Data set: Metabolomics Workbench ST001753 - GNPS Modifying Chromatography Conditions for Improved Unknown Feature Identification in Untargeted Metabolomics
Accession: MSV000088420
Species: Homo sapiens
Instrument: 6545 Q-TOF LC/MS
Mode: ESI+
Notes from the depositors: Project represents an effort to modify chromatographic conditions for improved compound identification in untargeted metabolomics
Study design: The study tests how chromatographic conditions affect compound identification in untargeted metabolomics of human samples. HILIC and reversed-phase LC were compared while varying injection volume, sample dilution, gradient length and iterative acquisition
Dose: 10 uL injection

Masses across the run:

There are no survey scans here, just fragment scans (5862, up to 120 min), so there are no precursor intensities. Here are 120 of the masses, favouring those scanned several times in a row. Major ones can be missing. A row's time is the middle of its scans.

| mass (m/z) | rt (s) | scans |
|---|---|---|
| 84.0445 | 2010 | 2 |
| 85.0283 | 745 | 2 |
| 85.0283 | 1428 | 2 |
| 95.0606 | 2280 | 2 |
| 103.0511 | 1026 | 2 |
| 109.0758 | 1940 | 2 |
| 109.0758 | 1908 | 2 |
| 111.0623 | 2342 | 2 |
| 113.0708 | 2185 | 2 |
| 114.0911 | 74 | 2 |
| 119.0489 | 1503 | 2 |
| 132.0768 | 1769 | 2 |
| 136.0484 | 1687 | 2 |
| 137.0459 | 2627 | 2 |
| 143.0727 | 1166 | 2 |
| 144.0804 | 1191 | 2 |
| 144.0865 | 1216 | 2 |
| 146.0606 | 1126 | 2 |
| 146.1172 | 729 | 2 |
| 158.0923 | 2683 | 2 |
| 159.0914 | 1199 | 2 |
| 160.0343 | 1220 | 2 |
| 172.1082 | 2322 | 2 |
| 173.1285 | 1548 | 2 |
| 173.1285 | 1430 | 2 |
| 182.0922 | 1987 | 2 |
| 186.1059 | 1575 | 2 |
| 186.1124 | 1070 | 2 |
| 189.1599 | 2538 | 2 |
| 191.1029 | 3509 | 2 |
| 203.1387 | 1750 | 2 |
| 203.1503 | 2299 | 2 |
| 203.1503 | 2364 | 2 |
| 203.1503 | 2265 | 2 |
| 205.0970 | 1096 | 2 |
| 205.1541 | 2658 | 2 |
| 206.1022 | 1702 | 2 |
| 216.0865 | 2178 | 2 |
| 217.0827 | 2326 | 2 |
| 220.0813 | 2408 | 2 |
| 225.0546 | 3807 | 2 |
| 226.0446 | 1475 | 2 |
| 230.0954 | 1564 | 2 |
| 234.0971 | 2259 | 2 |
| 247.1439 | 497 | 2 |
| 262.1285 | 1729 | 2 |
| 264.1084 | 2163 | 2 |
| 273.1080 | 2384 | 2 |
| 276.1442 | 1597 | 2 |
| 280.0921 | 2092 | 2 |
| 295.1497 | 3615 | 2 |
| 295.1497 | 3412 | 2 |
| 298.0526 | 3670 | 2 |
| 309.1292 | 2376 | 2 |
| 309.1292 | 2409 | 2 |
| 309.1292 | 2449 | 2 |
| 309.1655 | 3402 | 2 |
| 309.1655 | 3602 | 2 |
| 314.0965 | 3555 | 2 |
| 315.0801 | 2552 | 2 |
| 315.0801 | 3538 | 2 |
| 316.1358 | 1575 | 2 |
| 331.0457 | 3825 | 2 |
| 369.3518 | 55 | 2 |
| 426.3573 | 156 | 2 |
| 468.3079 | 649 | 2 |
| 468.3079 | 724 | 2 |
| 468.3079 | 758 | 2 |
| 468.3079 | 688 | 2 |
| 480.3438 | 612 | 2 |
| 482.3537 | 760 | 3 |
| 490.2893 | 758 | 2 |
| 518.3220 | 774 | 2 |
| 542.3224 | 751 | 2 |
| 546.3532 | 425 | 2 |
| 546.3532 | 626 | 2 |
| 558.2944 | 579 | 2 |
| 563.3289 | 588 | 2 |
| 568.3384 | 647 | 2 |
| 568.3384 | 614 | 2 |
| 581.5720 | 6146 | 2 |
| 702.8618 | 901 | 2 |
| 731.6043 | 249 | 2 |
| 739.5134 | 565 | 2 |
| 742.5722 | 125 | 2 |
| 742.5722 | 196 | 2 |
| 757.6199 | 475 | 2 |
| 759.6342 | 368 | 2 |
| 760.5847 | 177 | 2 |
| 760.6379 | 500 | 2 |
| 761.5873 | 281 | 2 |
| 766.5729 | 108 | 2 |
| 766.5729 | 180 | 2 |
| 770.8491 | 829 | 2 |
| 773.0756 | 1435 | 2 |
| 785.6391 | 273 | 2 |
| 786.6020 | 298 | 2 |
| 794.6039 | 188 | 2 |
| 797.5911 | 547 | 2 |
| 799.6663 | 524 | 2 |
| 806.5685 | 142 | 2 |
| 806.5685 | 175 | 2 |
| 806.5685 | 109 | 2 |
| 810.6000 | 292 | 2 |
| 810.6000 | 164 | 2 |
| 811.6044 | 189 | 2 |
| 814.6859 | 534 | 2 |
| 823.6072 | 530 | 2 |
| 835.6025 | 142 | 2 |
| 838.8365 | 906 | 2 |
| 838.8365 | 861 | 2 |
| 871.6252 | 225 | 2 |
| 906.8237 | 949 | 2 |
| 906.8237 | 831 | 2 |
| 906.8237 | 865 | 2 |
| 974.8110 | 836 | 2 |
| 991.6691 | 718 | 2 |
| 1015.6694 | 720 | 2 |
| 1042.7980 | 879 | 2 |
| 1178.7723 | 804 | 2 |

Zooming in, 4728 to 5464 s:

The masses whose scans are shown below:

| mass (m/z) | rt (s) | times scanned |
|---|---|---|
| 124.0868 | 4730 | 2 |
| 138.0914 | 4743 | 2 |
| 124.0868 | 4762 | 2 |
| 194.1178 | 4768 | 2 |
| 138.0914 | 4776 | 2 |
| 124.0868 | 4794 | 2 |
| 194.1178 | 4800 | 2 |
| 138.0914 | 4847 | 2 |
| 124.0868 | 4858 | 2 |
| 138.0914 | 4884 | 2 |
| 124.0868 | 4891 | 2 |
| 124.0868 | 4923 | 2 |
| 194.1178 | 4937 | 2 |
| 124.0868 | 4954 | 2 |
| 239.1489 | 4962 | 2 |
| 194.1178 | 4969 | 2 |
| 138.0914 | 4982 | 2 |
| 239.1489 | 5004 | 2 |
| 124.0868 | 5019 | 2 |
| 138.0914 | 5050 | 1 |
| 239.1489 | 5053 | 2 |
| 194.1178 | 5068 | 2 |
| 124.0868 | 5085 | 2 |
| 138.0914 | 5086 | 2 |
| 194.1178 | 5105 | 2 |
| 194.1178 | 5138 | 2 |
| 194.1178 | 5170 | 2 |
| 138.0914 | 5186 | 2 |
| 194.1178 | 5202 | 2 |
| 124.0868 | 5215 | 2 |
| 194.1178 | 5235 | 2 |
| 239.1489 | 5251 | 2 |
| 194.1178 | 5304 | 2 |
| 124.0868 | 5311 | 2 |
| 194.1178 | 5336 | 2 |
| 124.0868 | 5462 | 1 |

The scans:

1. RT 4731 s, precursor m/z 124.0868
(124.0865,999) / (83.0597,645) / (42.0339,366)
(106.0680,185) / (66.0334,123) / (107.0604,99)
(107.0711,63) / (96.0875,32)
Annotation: Composition C6H10N3+; not identified further. Estimated probability 1.00.
Peak assignments: 124.0865 C6H10N3+ (precursor); 107.0604 C6H7N2+; 83.0597 C4H7N2+; 66.0334 C4H4N+; 42.0339 C2H4N+

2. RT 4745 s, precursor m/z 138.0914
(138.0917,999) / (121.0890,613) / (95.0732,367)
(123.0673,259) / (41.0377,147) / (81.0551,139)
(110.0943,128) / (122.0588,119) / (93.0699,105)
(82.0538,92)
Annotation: Composition C8H12NO+; not identified further. Estimated probability 1.00.
Possible structures for C8H12NO [M]+ (probability): 1-hydroxy-2,3,6-trimethylpyridin-1-ium, Cc1ccc(C)[n+](O)c1C: 8%; 1-hydroxy-3,4,5-trimethylpyridin-1-ium, Cc1c[n+](O)cc(C)c1C: 7%; 1-hydroxy-2,4,5-trimethylpyridin-1-ium, Cc1cc(C)[n+](O)cc1C: 6%; 1-hydroxy-2,4,6-trimethylpyridin-1-ium, Cc1cc(C)[n+](O)c(C)c1: 6%; 1-hydroxy-2,3,4-trimethylpyridin-1-ium, Cc1cc[n+](O)c(C)c1C: 5%; other: 68%
Peak assignments: 138.0917 C8H12NO+ (precursor); 123.0673 C7H9NO+•; 121.0890 C8H11N+•; 93.0699 C7H9+; 41.0377 C3H5+

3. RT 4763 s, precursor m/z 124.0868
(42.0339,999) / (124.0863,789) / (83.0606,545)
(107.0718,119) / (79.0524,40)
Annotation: Composition C6H10N3+; not identified further. Estimated probability 1.00.
Peak assignments: 124.0863 C6H10N3+ (precursor); 83.0606 C4H7N2+; 42.0339 C2H4N+

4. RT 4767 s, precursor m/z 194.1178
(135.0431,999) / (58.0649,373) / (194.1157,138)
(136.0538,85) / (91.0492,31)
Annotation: Ion C11H16NO2+, likely [M+H]+ of C11H15NO2; structure open. Estimated probability 0.93.
Possible structures for C11H15NO2 [M+H]+ (probability): 1,3-Benzodioxolylbutanamine, CCC(N)Cc1ccc2c(c1)OCO2: 27%; CNC(C)Cc1cccc(C(=O)O)c1 (in silico): 4%; 3-[[ethyl(methyl)amino]methyl]benzoic acid, CCN(C)Cc1cccc(C(=O)O)c1: 3%; other: 66%
Peak assignments: 194.1157 C11H16NO2+ (precursor); 135.0431 C8H7O2+; 58.0649 C3H8N+

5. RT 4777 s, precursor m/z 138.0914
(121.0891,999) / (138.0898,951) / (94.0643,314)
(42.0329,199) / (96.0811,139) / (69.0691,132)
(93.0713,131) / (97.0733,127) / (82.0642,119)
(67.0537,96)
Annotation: Composition C8H12NO+; not identified further. Estimated probability 1.00. Likely class: Pyridines and derivatives.
Possible structures for C8H12NO [M]+ (probability): 1-hydroxy-2,4,6-trimethylpyridin-1-ium, Cc1cc(C)[n+](O)c(C)c1: 15%; 1-hydroxy-2,3,4-trimethylpyridin-1-ium, Cc1cc[n+](O)c(C)c1C: 10%; 1-hydroxy-2,4,5-trimethylpyridin-1-ium, Cc1cc(C)[n+](O)cc1C: 10%; 1-hydroxy-2,3,6-trimethylpyridin-1-ium, Cc1ccc(C)[n+](O)c1C: 8%; other: 57%
Peak assignments: 138.0898 C8H12NO+ (precursor); 121.0891 C8H11N+•; 96.0811 C6H10N+; 94.0643 C6H8N+; 82.0642 C5H8N+; 69.0691 C5H9+; 67.0537 C5H7+; 42.0329 C2H4N+

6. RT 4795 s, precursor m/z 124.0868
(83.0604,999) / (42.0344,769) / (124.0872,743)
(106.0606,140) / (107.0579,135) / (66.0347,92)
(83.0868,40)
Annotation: Composition C6H10N3+; not identified further. Estimated probability 1.00.
Peak assignments: 124.0872 C6H10N3+ (precursor); 83.0604 C4H7N2+; 42.0344 C2H4N+

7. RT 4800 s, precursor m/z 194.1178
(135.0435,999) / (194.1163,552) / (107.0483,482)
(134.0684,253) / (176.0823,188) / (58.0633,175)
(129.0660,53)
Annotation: Composition C11H16NO2+; not identified further. Estimated probability 1.00.
Peak assignments: 194.1163 C11H16NO2+ (precursor); 176.0823 C11H12O2+•; 135.0435 C8H7O2+; 107.0483 C7H7O+

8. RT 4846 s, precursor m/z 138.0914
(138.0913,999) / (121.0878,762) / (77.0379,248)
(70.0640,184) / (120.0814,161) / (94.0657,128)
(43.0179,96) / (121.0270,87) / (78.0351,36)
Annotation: Composition C8H12NO+; not identified further. Estimated probability 1.00.
Possible structures (probability): 2,4,6-Trimethylpyridine 1-oxide, Cc1cc(C)[n+]([O-])c(C)c1 as [M+H]+: 24%; 1-hydroxy-2,4,5-trimethylpyridin-1-ium, Cc1cc(C)[n+](O)cc1C as [M]+: 13%; 1-hydroxy-2,3,6-trimethylpyridin-1-ium, Cc1ccc(C)[n+](O)c1C as [M]+: 9%; 1-hydroxy-2,3,4-trimethylpyridin-1-ium, Cc1cc[n+](O)c(C)c1C as [M]+: 7%; 2,3,5-trimethyl-1-oxidopyridin-1-ium, Cc1cc(C)c(C)[n+]([O-])c1 as [M+H]+: 4%; other: 43%
Peak assignments: 138.0913 C8H12NO+ (precursor); 121.0878 C8H11N+•; 120.0814 C8H10N+; 94.0657 C6H8N+; 77.0379 C6H5+; 43.0179 C2H3O+

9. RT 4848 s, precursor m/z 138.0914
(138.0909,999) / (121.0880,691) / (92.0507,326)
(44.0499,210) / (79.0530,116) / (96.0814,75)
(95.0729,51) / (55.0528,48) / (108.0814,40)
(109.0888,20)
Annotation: Ion C8H12NO+, likely [M+H]+ of C8H11NO; structure open. Estimated probability 0.95.
Possible structures (probability): (2,6-dimethyl-3-pyridinyl)methanol, Cc1ccc(CO)c(C)n1 as [M+H]+: 5%; 1-hydroxy-2-prop-2-enyl-4H-pyridine, C=CCC1=CCC=CN1O as [M+H]+: 4%; 1-hydroxy-4-propylpyridin-1-ium, CCCc1cc[n+](O)cc1 as [M]+: 4%; other: 87%
Peak assignments: 138.0909 C8H12NO+ (precursor); 121.0880 C8H11N+•; 108.0814 C7H10N+; 96.0814 C6H10N+; 44.0499 C2H6N+

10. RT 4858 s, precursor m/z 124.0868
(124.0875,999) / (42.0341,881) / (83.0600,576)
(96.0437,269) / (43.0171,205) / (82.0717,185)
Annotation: Composition C6H10N3+; not identified further. Estimated probability 0.98.
Peak assignments: 124.0875 C6H10N3+ (precursor); 83.0600 C4H7N2+; 42.0341 C2H4N+

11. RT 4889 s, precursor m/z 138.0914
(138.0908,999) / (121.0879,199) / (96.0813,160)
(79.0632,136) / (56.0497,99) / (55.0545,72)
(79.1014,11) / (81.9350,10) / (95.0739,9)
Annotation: Ion C8H12NO+, likely [M+H]+ of C8H11NO; structure open. Estimated probability 0.98.
Possible structures for C8H11NO [M+H]+ (probability): 2-Acetyl-1-ethylpyrrole, CCn1cccc1C(C)=O: 44%; 6-methyl-1-azabicyclo[4.2.0]oct-3-en-8-one, CC12CC=CCN1C(=O)C2: 10%; 3-methyl-1-azabicyclo[4.2.0]oct-2-en-8-one, CC1=CN2C(=O)CC2CC1: 9%; other: 37%
Peak assignments: 138.0908 C8H12NO+ (precursor); 121.0879 C8H11N+•; 96.0813 C6H10N+; 56.0497 C3H6N+; 55.0545 C4H7+

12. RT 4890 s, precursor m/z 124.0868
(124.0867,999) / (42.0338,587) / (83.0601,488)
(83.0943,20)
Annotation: Composition C6H10N3+; not identified further. Estimated probability 0.98.
Peak assignments: 124.0867 C6H10N3+ (precursor); 83.0601 C4H7N2+; 42.0338 C2H4N+

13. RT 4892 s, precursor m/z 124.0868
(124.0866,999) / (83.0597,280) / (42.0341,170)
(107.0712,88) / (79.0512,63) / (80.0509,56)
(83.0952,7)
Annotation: Composition C6H10N3+; not identified further. Estimated probability 1.00.
Peak assignments: 124.0866 C6H10N3+ (precursor); 83.0597 C4H7N2+; 42.0341 C2H4N+

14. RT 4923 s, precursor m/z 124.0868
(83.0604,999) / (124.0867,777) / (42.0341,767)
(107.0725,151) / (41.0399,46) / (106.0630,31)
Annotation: Composition C6H10N3+; not identified further. Estimated probability 1.00.
Peak assignments: 124.0867 C6H10N3+ (precursor); 83.0604 C4H7N2+; 42.0341 C2H4N+

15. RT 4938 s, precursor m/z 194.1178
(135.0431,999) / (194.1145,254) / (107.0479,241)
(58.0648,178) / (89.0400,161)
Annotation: [M]+ of C11H16NO2; best candidate, uncertain: (4-carboxyphenyl)methyl-trimethylazanium, C[N+](C)(C)Cc1ccc(C(=O)O)cc1. Estimated probability 0.57.
Possible structures for C11H16NO2 [M]+ (probability): (4-carboxyphenyl)methyl-trimethylazanium, C[N+](C)(C)Cc1ccc(C(=O)O)cc1: 57%; (3-carboxyphenyl)methyl-trimethylazanium, C[N+](C)(C)Cc1cccc(C(=O)O)c1: 6%; other: 37%
Peak assignments: 135.0431 C8H7O2+; 58.0648 C3H8N+

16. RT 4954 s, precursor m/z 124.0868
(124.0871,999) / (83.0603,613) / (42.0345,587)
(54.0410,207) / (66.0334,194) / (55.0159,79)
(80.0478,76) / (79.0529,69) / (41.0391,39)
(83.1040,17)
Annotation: Composition C6H10N3+; not identified further. Estimated probability 1.00.
Peak assignments: 124.0871 C6H10N3+ (precursor); 83.0603 C4H7N2+; 66.0334 C4H4N+; 42.0345 C2H4N+; 41.0391 C3H5+

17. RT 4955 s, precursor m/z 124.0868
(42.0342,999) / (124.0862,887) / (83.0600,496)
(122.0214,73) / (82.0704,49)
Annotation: Composition C6H10N3+; not identified further. Estimated probability 1.00. Likely class: Organonitrogen compounds.
Peak assignments: 124.0862 C6H10N3+ (precursor); 83.0600 C4H7N2+; 42.0342 C2H4N+

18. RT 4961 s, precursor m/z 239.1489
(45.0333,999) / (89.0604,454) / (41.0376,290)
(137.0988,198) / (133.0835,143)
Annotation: Ion formula probably C10H23O6+. This spectrum alone may not be enough to confirm it. Estimated probability 0.83.
Possible structures for C10H22O6 [M+H]+ (probability): pentaethylene glycol, OCCOCCOCCOCCOCCO: 47%; other: 53%
Peak assignments: 89.0604 C4H9O2+; 45.0333 C2H5O+; 41.0376 C3H5+

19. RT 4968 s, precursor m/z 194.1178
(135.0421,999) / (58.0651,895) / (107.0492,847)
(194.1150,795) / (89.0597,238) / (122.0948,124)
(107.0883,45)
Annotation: Fragments with one fitting formula: 107.0492 C7H7O+, 89.0597 C4H9O2+, 58.0651 C3H8N+.

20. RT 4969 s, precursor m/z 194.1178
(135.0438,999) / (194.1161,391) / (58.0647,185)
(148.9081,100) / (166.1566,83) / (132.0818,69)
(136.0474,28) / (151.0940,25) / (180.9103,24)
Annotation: Ion C11H16NO2+, likely [M+H]+ of C11H15NO2; structure open. Estimated probability 0.92.
Possible structures for C11H15NO2 [M+H]+ (probability): 1,3-Benzodioxolylbutanamine, CCC(N)Cc1ccc2c(c1)OCO2: 9%; CNC(C)Cc1cccc(C(=O)O)c1 (in silico): 4%; other: 87%
Peak assignments: 194.1161 C11H16NO2+ (precursor); 135.0438 C8H7O2+; 58.0647 C3H8N+

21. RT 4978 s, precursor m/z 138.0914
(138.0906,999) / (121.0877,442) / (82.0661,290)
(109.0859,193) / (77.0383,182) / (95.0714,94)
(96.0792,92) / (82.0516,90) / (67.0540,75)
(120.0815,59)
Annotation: Ion C8H12NO+, likely [M+H]+ of C8H11NO; structure open. Estimated probability 0.87.
Possible structures for C8H11NO [M+H]+ (probability): 1-[[(2Z)-penta-2,4-dienylidene]amino]propan-2-one, C=CC=CC=NCC(C)=O: 11%; 2,7,8,8a-tetrahydro-1H-indolizin-3-one, O=C1CCC2CCC=CN12: 4%; 3,5,6,8a-tetrahydro-2H-indolizin-1-one, O=C1CCN2CCC=CC12: 3%; other: 82%
Peak assignments: 138.0906 C8H12NO+ (precursor); 121.0877 C8H11N+•; 120.0815 C8H10N+; 77.0383 C6H5+; 67.0540 C5H7+

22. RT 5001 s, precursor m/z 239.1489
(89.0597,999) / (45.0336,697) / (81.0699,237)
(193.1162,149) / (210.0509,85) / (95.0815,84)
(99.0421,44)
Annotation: Likely pentaethylene glycol, OCCOCCOCCOCCOCCO or a close isomer (C10H22O6, [M+H]+). Estimated probability 0.83. Likely class: Organooxygen compounds.
Possible structures for C10H22O6 [M+H]+ (probability): pentaethylene glycol, OCCOCCOCCOCCOCCO: 39%; other: 61%
Peak assignments: 89.0597 C4H9O2+; 81.0699 C6H9+; 45.0336 C2H5O+

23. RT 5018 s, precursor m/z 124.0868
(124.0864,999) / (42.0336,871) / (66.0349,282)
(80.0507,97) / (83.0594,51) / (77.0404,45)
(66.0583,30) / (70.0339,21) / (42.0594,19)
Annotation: Ion C6H10N3+, likely [M+H]+ of C6H9N3; structure open. This scan alone may not settle the call. Estimated probability 0.93.
Possible structures for C6H9N3 [M+H]+ (probability): 2,4,6-trimethyl-1,3,5-triazine, Cc1nc(C)nc(C)n1: 14%; Cyanomethine, Cc1cc(N)nc(C)n1: 8%; 2,5-dimethylpyrimidin-4-amine, Cc1ncc(C)c(N)n1: 3%; other: 75%
Peak assignments: 124.0864 C6H10N3+ (precursor); 83.0594 C4H7N2+; 42.0336 C2H4N+

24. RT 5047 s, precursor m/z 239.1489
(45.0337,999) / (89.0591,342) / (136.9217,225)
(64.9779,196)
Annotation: Ion formula probably C10H23O6+. Estimated probability 0.52.
Possible structures for C10H22O6 [M+H]+ (probability): pentaethylene glycol, OCCOCCOCCOCCOCCO: 48%; other: 52%
Peak assignments: 89.0591 C4H9O2+; 45.0337 C2H5O+

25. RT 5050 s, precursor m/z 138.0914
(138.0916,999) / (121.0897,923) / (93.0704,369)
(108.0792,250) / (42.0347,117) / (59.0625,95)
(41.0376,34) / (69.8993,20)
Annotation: Ion C8H12NO+, likely [M+H]+ of C8H11NO; structure open.

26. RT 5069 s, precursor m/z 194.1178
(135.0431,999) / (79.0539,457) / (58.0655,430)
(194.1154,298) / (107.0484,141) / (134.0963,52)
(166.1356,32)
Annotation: [M]+ of C11H16NO2; best candidate, uncertain: (4-carboxyphenyl)methyl-trimethylazanium, C[N+](C)(C)Cc1ccc(C(=O)O)cc1. Estimated probability 0.55.
Possible structures for C11H16NO2 [M]+ (probability): (4-carboxyphenyl)methyl-trimethylazanium, C[N+](C)(C)Cc1ccc(C(=O)O)cc1: 55%; (3-carboxyphenyl)methyl-trimethylazanium, C[N+](C)(C)Cc1cccc(C(=O)O)c1: 6%; other: 39%
Peak assignments: 194.1154 C11H16NO2+ (precursor); 135.0431 C8H7O2+; 134.0963 C9H12N+; 107.0484 C7H7O+; 79.0539 C6H7+; 58.0655 C3H8N+

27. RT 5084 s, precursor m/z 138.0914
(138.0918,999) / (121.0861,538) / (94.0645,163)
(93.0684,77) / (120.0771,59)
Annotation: Ion C8H12NO+, likely [M+H]+ of C8H11NO; structure open.

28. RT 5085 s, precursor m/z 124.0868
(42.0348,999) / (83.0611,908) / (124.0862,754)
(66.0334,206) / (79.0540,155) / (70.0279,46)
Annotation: Composition C6H10N3+; not identified further. This scan alone may not settle the call.

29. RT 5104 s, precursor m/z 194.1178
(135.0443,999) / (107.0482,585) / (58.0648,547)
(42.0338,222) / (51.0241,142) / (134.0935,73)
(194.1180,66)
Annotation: [M]+ of C11H16NO2; best candidate, uncertain: (4-carboxyphenyl)methyl-trimethylazanium, C[N+](C)(C)Cc1ccc(C(=O)O)cc1. Estimated probability 0.55.
Possible structures for C11H16NO2 [M]+ (probability): (4-carboxyphenyl)methyl-trimethylazanium, C[N+](C)(C)Cc1ccc(C(=O)O)cc1: 55%; (3-carboxyphenyl)methyl-trimethylazanium, C[N+](C)(C)Cc1cccc(C(=O)O)c1: 6%; other: 39%
Peak assignments: 194.1180 C11H16NO2+ (precursor); 135.0443 C8H7O2+; 107.0482 C7H7O+; 58.0648 C3H8N+; 42.0338 C2H4N+

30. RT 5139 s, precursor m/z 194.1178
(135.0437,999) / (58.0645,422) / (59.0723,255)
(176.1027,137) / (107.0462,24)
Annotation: [M]+ of C11H16NO2; best candidate, uncertain: (4-carboxyphenyl)methyl-trimethylazanium, C[N+](C)(C)Cc1ccc(C(=O)O)cc1. Estimated probability 0.56.
Possible structures for C11H16NO2 [M]+ (probability): (4-carboxyphenyl)methyl-trimethylazanium, C[N+](C)(C)Cc1ccc(C(=O)O)cc1: 56%; (3-carboxyphenyl)methyl-trimethylazanium, C[N+](C)(C)Cc1cccc(C(=O)O)c1: 6%; other: 38%
Peak assignments: 135.0437 C8H7O2+; 58.0645 C3H8N+

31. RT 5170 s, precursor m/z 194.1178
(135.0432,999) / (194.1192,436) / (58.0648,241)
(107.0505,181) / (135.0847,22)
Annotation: [M]+ of C11H16NO2; best candidate, uncertain: (4-carboxyphenyl)methyl-trimethylazanium, C[N+](C)(C)Cc1ccc(C(=O)O)cc1. Estimated probability 0.58.
Possible structures for C11H16NO2 [M]+ (probability): (4-carboxyphenyl)methyl-trimethylazanium, C[N+](C)(C)Cc1ccc(C(=O)O)cc1: 58%; (3-carboxyphenyl)methyl-trimethylazanium, C[N+](C)(C)Cc1cccc(C(=O)O)c1: 6%; other: 36%
Peak assignments: 194.1192 C11H16NO2+ (precursor); 135.0432 C8H7O2+; 58.0648 C3H8N+

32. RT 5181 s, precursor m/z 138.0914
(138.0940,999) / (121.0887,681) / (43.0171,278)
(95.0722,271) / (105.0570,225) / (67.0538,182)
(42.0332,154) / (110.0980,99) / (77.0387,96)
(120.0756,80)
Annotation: Ranked ion formulas (unconfirmed): C8H12NO+, score 0.89. The first would be C8H11NO as [M+H]+. Assuming C8H12NO+: fragments: 77.0387 C6H5+, 67.0538 C5H7+, 43.0171 C2H3O+, 42.0332 C2H4N+.

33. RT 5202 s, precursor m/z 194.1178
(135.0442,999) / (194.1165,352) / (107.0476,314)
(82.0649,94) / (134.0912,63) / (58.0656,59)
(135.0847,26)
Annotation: [M]+ of C11H16NO2; best candidate, uncertain: (4-carboxyphenyl)methyl-trimethylazanium, C[N+](C)(C)Cc1ccc(C(=O)O)cc1. Estimated probability 0.56.
Possible structures for C11H16NO2 [M]+ (probability): (4-carboxyphenyl)methyl-trimethylazanium, C[N+](C)(C)Cc1ccc(C(=O)O)cc1: 56%; (3-carboxyphenyl)methyl-trimethylazanium, C[N+](C)(C)Cc1cccc(C(=O)O)c1: 6%; other: 38%
Peak assignments: 194.1165 C11H16NO2+ (precursor); 135.0442 C8H7O2+; 82.0649 C5H8N+; 58.0656 C3H8N+

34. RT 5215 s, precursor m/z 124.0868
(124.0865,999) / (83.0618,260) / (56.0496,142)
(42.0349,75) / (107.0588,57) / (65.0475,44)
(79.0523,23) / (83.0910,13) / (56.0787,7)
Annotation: Composition C6H10N3+; not identified further. This scan alone may not settle the call.

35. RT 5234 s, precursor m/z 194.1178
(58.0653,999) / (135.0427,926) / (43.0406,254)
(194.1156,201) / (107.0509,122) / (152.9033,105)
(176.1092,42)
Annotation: Composition C11H16NO2+; not identified further. This scan alone may not settle the call.

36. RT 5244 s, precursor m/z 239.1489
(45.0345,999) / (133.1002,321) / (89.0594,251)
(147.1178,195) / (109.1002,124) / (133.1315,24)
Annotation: Ion formula probably C10H23O6+. This spectrum alone may not be enough to confirm it.

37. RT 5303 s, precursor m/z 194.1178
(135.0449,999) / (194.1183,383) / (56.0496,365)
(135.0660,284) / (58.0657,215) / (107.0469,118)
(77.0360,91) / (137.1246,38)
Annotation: Ion C11H16NO2+, likely [M+H]+ of C11H15NO2; structure open. This scan alone may not settle the call. Estimated probability 0.91.
Peak assignments: 194.1183 C11H16NO2+ (precursor); 135.0449 C8H7O2+; 58.0657 C3H8N+; 56.0496 C3H6N+

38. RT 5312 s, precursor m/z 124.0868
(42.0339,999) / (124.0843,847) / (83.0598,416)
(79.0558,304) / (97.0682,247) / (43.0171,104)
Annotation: Fragments with one fitting formula: 83.0598 C4H7N2+, 42.0339 C2H4N+.

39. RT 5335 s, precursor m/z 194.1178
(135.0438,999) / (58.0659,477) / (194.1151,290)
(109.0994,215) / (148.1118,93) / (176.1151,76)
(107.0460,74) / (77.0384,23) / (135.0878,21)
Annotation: Composition C11H16NO2+; not identified further. This scan alone may not settle the call. Estimated probability 0.98.
Peak assignments: 194.1151 C11H16NO2+ (precursor); 148.1118 C10H14N+; 135.0438 C8H7O2+; 58.0659 C3H8N+

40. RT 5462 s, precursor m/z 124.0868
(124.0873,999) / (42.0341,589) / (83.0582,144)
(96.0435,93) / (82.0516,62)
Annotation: C6H9N3, seen as [M+H]+; assigned to 3,3'-Iminobispropanenitrile, N#CCCNCCC#N. Estimated probability 0.93. Likely class: Organonitrogen compounds.
Possible structures for C6H9N3 [M+H]+ (probability): 3,3'-Iminobispropanenitrile, N#CCCNCCC#N: 93%; other: 7%
Peak assignments: 124.0873 C6H10N3+ (precursor); 42.0341 C2H4N+

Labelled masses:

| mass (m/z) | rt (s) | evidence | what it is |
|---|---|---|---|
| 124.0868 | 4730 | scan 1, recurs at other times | C6H10N3+ (perhaps background, or a peak's tail) |
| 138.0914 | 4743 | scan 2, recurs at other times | C8H12NO+ (perhaps background, or a peak's tail) |
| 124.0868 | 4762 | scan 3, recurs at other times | C6H10N3+ (perhaps background, or a peak's tail) |
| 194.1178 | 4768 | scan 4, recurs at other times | probably C11H15NO2 [M+H]+ (perhaps background, or a peak's tail) |
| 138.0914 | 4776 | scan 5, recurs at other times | C8H12NO+ (perhaps background, or a peak's tail) |
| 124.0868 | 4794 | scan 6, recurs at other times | C6H10N3+ (perhaps background, or a peak's tail) |
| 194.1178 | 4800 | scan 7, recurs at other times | C11H16NO2+ (perhaps background, or a peak's tail) |
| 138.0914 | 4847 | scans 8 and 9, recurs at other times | probably C8H11NO [M+H]+ (perhaps background, or a peak's tail) |
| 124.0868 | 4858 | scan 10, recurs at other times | C6H10N3+ (perhaps background, or a peak's tail) |
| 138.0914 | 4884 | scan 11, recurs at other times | probably C8H11NO [M+H]+ (perhaps background, or a peak's tail) |
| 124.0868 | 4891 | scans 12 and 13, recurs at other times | C6H10N3+ (perhaps background, or a peak's tail) |
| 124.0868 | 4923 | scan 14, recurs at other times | C6H10N3+ (perhaps background, or a peak's tail) |
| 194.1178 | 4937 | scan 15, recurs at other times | tentatively (4-carboxyphenyl)methyl-trimethylazanium, C11H16NO2 [M]+, usually a lab contaminant (perhaps background, or a peak's tail) |
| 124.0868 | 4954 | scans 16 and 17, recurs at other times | C6H10N3+ (perhaps background, or a peak's tail) |
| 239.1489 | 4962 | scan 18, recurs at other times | tentatively C10H23O6+ (perhaps background, or a peak's tail) |
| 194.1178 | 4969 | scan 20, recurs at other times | probably C11H15NO2 [M+H]+ (perhaps background, or a peak's tail) |
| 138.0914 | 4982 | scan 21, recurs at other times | probably C8H11NO [M+H]+ (perhaps background, or a peak's tail) |
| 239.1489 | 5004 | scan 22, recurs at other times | likely pentaethylene glycol or an isomer, C10H22O6 [M+H]+, usually a lab contaminant (perhaps background, or a peak's tail) |
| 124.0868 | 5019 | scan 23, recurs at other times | probably C6H9N3 [M+H]+ (perhaps background, or a peak's tail) |
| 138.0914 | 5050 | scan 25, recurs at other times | probably C8H11NO [M+H]+ (perhaps background, or a peak's tail) |
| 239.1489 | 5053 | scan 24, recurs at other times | tentatively C10H23O6+ (perhaps background, or a peak's tail) |
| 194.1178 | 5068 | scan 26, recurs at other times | tentatively (4-carboxyphenyl)methyl-trimethylazanium, C11H16NO2 [M]+, usually a lab contaminant (perhaps background, or a peak's tail) |
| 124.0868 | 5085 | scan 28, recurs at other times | probably C6H10N3+ (perhaps background, or a peak's tail) |
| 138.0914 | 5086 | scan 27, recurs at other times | probably C8H11NO [M+H]+ (perhaps background, or a peak's tail) |
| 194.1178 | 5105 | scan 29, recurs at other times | tentatively (4-carboxyphenyl)methyl-trimethylazanium, C11H16NO2 [M]+, usually a lab contaminant (perhaps background, or a peak's tail) |
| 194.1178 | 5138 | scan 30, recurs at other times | tentatively (4-carboxyphenyl)methyl-trimethylazanium, C11H16NO2 [M]+, usually a lab contaminant (perhaps background, or a peak's tail) |
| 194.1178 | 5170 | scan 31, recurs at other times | tentatively (4-carboxyphenyl)methyl-trimethylazanium, C11H16NO2 [M]+, usually a lab contaminant (perhaps background, or a peak's tail) |
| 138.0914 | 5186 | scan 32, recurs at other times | unknown (perhaps background, or a peak's tail) |
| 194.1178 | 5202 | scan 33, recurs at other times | tentatively (4-carboxyphenyl)methyl-trimethylazanium, C11H16NO2 [M]+, usually a lab contaminant (perhaps background, or a peak's tail) |
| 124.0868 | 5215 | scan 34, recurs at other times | probably C6H10N3+ (perhaps background, or a peak's tail) |
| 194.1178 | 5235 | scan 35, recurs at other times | probably C11H16NO2+ (perhaps background, or a peak's tail) |
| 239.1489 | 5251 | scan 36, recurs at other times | tentatively C10H23O6+ (perhaps background, or a peak's tail) |
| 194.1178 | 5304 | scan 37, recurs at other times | probably C11H15NO2 [M+H]+ (perhaps background, or a peak's tail) |
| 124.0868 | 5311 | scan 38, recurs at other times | unknown (perhaps background, or a peak's tail) |
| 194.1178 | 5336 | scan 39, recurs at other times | probably C11H16NO2+ (perhaps background, or a peak's tail) |
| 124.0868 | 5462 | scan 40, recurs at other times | 3,3'-Iminobispropanenitrile, C6H9N3 [M+H]+ (perhaps background, or a peak's tail) |